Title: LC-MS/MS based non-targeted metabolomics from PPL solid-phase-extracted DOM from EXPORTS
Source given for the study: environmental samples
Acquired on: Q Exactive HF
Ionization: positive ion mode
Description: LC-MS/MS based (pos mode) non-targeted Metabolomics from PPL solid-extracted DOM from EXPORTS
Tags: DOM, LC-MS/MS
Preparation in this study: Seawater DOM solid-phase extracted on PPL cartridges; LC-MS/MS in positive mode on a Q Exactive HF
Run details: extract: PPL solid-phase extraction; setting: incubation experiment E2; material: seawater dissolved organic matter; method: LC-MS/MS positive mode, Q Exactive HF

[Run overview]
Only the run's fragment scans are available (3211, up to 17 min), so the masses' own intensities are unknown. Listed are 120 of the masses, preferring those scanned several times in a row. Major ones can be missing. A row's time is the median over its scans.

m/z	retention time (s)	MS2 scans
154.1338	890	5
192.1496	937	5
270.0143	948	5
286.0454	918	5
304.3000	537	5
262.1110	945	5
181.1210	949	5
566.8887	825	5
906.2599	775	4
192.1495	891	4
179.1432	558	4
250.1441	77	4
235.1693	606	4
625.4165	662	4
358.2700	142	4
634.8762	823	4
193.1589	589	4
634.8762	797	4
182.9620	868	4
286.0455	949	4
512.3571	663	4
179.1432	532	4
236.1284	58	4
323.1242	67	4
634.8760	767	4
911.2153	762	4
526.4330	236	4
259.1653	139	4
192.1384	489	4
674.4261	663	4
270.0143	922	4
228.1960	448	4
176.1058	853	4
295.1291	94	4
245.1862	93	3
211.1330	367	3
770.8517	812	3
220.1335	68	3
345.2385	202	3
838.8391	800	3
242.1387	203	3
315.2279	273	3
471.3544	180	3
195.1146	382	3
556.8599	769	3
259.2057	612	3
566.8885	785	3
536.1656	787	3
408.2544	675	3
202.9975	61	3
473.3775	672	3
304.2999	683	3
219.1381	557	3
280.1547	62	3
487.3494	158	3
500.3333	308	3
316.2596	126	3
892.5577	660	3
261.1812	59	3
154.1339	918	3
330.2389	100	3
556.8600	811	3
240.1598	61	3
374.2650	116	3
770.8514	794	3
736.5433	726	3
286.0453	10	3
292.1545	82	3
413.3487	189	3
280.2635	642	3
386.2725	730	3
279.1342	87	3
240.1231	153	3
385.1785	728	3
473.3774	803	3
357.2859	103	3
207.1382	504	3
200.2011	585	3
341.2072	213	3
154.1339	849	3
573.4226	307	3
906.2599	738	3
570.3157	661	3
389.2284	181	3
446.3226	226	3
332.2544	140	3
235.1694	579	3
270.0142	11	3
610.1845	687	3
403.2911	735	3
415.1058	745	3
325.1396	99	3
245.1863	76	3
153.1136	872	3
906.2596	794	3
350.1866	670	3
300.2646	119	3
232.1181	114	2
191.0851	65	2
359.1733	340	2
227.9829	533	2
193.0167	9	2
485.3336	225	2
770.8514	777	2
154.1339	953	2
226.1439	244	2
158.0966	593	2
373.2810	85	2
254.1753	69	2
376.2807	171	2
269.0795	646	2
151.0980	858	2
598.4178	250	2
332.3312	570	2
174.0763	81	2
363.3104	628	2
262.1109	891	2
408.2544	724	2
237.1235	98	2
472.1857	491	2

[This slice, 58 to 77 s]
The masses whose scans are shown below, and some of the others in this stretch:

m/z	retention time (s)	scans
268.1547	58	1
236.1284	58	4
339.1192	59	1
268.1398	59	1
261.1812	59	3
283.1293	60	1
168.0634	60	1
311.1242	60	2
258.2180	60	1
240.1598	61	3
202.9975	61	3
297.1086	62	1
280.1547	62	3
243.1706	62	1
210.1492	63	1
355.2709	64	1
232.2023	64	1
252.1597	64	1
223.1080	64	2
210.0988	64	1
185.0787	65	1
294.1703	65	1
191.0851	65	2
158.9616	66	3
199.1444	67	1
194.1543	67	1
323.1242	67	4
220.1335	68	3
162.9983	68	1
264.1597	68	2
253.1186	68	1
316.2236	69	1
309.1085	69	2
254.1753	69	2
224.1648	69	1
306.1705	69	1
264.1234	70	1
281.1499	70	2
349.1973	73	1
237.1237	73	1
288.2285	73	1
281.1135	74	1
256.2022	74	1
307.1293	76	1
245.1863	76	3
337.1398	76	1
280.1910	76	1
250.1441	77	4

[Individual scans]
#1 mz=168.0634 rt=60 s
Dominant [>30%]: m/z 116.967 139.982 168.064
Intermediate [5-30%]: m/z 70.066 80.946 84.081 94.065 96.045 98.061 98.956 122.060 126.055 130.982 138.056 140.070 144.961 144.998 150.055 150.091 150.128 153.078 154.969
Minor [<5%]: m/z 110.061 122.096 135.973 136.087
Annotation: By mass alone: 98.061 C5H8NO+, 96.045 C5H6NO+, 84.081 C5H10N+, 70.066 C4H8N+.

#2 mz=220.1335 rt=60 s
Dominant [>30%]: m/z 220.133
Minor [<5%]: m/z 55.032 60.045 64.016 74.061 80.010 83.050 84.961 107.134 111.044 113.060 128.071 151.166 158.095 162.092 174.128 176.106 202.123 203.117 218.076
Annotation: C13H18NO2+; most likely C13H17NO2 as [M+H]+. No structure assigned. Estimated probability 0.75.
Peaks: 60.045 C2H6NO+; 74.061 C3H8NO+; 83.050 C5H7O+; 111.044 C6H7O2+; 113.060 C6H9O2+; 128.071 C6H10NO2+ loss of C7H8; 162.092 C10H12NO+ loss of C3H6O; 174.128 C12H16N+ loss of CH2O2; 202.123 C13H16NO+ loss of H2O; 220.133 precursor
Structure candidates for C13H17NO2 [M+H]+, most likely first: Pethidinic acid, CN1CCC(C(=O)O)(c2ccccc2)CC1 0.15; none of these 0.85

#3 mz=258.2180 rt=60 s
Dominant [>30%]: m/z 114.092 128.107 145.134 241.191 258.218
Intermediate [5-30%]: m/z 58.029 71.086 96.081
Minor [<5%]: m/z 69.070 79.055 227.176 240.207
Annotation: [M+H]+ of C13H27N3O2; best candidate, uncertain: 6-amino-N-[6-(methylamino)-6-oxohexyl]hexanamide, CNC(=O)CCCCCNC(=O)CCCCCN. Estimated probability 0.57.
Peaks: 58.029 C2H4NO+; 69.070 C5H9+; 71.086 C5H11+; 96.081 C6H10N+; 114.092 C6H12NO+; 128.107 C7H14NO+; 145.134 C7H17N2O+; 241.191 C13H25N2O2+ loss of NH3; 258.218 precursor
Structure candidates for C13H27N3O2 [M+H]+, most likely first: 6-amino-N-[6-(methylamino)-6-oxohexyl]hexanamide, CNC(=O)CCCCCNC(=O)CCCCCN 0.57; none of these 0.43

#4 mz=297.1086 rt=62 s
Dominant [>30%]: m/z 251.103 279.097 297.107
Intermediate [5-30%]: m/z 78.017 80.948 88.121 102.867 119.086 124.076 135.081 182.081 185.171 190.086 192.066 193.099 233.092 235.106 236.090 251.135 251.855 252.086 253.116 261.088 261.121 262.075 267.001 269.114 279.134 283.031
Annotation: C13H17N2O6+; most likely C13H16N2O6 as [M+H]+. No structure assigned.

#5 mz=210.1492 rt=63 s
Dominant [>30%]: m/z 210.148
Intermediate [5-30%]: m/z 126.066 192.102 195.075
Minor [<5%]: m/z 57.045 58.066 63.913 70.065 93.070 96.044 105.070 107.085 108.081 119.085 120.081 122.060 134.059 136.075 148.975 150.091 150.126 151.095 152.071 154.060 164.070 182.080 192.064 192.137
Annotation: Best ion formula, uncertain: C12H20NO2+.

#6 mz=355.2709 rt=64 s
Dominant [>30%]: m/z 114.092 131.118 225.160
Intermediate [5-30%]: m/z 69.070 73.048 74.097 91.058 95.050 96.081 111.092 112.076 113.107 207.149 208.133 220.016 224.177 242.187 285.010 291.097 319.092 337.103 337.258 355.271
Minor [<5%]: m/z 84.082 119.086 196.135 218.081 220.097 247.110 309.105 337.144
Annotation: C18H35N4O3+; most likely C18H34N4O3 as [M+H]+. No structure assigned. Estimated probability 0.86.
Peaks: 69.070 C5H9+; 74.097 C4H12N+; 95.050 C6H7O+; 96.081 C6H10N+; 111.092 C6H11N2+; 112.076 C6H10NO+; 113.107 C6H13N2+; 114.092 C6H12NO+; 131.118 C6H15N2O+; 196.135 C11H18NO2+; 207.149 C12H19N2O+; 208.133 C12H18NO2+; 224.177 C12H22N3O+; 225.160 C12H21N2O2+; 242.187 C12H24N3O2+; 355.271 precursor

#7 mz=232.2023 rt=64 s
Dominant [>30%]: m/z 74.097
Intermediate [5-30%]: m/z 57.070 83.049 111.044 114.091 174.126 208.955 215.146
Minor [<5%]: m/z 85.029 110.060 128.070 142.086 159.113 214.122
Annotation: Best ion formula, uncertain: C11H26N3O2+. This ion alone may not settle the call. Estimated probability 0.58.
Peaks: 57.070 C4H9+; 74.097 C4H12N+; 83.049 C5H7O+; 110.060 C6H8NO+; 111.044 C6H7O2+; 114.091 C6H12NO+; 159.113 C7H15N2O2+ loss of C4H11N

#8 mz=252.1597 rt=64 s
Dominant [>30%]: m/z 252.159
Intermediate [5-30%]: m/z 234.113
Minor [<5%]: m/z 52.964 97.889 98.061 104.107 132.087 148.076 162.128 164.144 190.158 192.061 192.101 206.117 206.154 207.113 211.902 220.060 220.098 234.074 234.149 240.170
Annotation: Best ion formula, uncertain: C14H22NO3+.

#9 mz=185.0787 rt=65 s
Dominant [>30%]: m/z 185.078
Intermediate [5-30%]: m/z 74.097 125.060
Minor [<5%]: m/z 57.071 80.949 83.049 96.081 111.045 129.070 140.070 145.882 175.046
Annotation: By mass alone: 111.045 C6H7O2+, 57.071 C4H9+.

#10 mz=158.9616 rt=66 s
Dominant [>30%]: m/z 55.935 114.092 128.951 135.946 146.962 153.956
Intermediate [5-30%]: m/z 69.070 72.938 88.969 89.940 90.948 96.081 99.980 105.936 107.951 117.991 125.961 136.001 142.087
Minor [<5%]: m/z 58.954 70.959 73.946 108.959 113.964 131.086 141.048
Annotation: Likely salt cluster ion. Estimated probability 0.80.

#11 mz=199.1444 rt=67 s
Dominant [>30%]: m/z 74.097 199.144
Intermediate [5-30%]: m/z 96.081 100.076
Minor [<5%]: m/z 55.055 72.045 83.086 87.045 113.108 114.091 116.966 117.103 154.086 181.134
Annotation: Ion formula C10H19N2O2+; adduct and structure open. Estimated probability 0.97.
Peaks: 55.055 C4H7+; 72.045 C3H6NO+; 74.097 C4H12N+; 83.086 C6H11+; 87.045 C4H7O2+; 96.081 C6H10N+; 100.076 C5H10NO+ loss of C5H9NO; 113.108 C6H13N2+ loss of C4H6O2; 114.091 C6H12NO+ loss of C4H7NO; 199.144 precursor

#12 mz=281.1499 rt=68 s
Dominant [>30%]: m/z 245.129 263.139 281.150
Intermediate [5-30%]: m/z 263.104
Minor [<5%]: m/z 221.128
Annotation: Ion formula C14H21N2O4+; adduct and structure open. This scan alone may not settle the call. Estimated probability 0.93.
Peaks: 245.129 C14H17N2O2+ loss of 2 H2O; 281.150 precursor

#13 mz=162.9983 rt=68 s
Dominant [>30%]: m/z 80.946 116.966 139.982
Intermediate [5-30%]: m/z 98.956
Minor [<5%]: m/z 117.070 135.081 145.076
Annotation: Likely inorganic or metal-containing ion. Estimated probability 0.80.

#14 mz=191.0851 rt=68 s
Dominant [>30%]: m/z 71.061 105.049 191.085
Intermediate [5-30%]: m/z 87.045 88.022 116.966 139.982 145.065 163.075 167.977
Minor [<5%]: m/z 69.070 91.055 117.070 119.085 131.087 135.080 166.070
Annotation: C7H15N2O2S+; most likely C7H14N2O2S as [M+H]+. No structure assigned. Estimated probability 0.76.
Peaks: 71.061 C3H7N2+; 87.045 C4H7O2+; 88.022 C3H6NS+; 105.049 C3H9N2S+ loss of C4H6O2; 191.085 precursor

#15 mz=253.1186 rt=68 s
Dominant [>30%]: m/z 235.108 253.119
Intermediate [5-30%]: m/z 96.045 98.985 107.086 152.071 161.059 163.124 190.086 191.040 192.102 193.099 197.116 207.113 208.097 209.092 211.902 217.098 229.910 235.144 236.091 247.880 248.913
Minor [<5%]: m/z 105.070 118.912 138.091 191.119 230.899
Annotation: C12H17N2O4+; most likely C12H16N2O4 as [M+H]+. No structure assigned. Estimated probability 0.74.
Peaks: 96.045 C5H6NO+; 105.070 C8H9+; 107.086 C8H11+; 138.091 C8H12NO+; 152.071 C8H10NO2+; 161.059 C10H9O2+ loss of C2H8N2O2; 163.124 C10H15N2+ loss of C2H2O4; 190.086 C11H12NO2+ loss of CH5NO2; 191.119 C11H15N2O+ loss of CH2O3; 193.099 C10H13N2O2+ loss of C2H4O2; 207.113 C11H15N2O2+ loss of CH2O2; 208.097 C11H14NO3+ loss of CH3NO; 217.098 C12H13N2O2+ loss of 2 H2O; 235.108 C12H15N2O3+ loss of H2O; 253.119 precursor

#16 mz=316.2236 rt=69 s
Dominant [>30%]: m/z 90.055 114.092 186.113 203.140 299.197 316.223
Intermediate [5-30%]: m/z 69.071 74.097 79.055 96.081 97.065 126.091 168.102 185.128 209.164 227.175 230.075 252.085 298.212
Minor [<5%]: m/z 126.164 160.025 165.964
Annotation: C15H30N3O4+; most likely C15H29N3O4 as [M+H]+. No structure assigned. Estimated probability 0.97. Class: Carboxylic acids and derivatives.
Peaks: 69.071 C5H9+; 74.097 C4H12N+; 79.055 C6H7+; 90.055 C3H8NO2+; 96.081 C6H10N+; 97.065 C6H9O+; 114.092 C6H12NO+; 126.091 C7H12NO+; 168.102 C9H14NO2+; 186.113 C9H16NO3+; 203.140 C9H19N2O3+; 299.197 C15H27N2O4+ loss of NH3; 316.223 precursor
Structure candidates for C15H29N3O4 [M+H]+, most likely first: NCCCCCC(=O)NCCCCCC(=O)NCCC(=O)O (in silico) 0.21; none of these 0.79

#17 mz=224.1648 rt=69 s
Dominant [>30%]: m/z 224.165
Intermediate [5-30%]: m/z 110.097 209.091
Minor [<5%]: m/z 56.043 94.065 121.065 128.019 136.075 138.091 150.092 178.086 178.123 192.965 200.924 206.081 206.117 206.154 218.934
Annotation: Best ion formula, uncertain: C13H22NO2+. This scan alone may not settle the call.

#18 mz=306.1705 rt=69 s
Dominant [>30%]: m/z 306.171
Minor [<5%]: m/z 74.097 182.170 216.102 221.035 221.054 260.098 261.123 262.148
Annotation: Ion formula C17H24NO4+; adduct and structure open. This scan alone may not settle the call.

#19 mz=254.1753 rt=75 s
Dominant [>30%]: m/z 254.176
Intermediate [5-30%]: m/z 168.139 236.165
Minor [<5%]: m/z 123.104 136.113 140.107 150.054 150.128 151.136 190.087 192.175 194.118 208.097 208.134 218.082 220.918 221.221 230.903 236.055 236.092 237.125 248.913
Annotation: Ion formula C14H24NO3+; adduct and structure open. This ion alone may not settle the call. Estimated probability 0.93.
Peaks: 136.113 C9H14N+; 140.107 C8H14NO+; 150.128 C10H16N+; 168.139 C10H18NO+ loss of C4H6O2; 192.175 C13H22N+ loss of CH2O3; 194.118 C11H16NO2+ loss of C3H8O; 208.134 C12H18NO2+ loss of C2H6O; 236.165 C14H22NO2+ loss of H2O; 254.176 precursor

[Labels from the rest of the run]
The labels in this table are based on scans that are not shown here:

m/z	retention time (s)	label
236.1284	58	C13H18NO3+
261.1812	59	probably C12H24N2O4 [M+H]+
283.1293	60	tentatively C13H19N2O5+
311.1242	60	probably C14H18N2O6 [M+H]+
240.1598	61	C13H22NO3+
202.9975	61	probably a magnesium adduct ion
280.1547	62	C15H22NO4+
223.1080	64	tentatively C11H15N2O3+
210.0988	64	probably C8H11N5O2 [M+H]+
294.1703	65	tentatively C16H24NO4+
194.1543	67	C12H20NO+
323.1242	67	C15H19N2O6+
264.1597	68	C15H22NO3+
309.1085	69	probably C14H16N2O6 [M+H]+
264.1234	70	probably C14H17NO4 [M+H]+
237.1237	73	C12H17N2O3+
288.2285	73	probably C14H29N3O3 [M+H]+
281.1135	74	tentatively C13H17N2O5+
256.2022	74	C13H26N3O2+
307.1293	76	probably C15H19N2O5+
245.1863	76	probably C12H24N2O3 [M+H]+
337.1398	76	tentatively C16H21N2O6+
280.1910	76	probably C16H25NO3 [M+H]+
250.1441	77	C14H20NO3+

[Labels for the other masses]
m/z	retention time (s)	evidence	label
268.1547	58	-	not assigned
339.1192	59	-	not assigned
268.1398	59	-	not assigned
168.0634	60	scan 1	not assigned
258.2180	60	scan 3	tentatively 6-amino-N-[6-(methylamino)-6-oxohexyl]hexanamide, C13H27N3O2 [M+H]+, usually a lab contaminant
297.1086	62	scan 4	probably C13H16N2O6 [M+H]+
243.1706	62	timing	probably [M+H-H2O]+ of the molecule that gives 261.1812 (C12H24N2O4)
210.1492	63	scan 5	tentatively C12H20NO2+
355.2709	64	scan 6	probably C18H34N4O3 [M+H]+
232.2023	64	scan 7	tentatively C11H26N3O2+
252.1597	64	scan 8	tentatively C14H22NO3+
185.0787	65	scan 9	not assigned
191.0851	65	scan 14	probably C7H14N2O2S [M+H]+
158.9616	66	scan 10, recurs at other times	probably a salt cluster ion (perhaps background, or a peak's tail)
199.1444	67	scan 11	C10H19N2O2+
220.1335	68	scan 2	probably C13H17NO2 [M+H]+
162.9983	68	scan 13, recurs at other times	probably an inorganic or metal-containing ion (perhaps background, or a peak's tail)
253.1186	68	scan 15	probably C12H16N2O4 [M+H]+
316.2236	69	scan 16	probably C15H29N3O4 [M+H]+
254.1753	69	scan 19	probably C14H24NO3+
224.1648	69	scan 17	tentatively C13H22NO2+
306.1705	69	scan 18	probably C17H24NO4+
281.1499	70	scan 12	probably C14H21N2O4+
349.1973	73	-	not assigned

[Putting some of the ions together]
- At 59 s, 2 masses probably come from one molecule, C12H24N2O4: 261.1812 [M+H]+ and 243.1706 [M+H-H2O]+.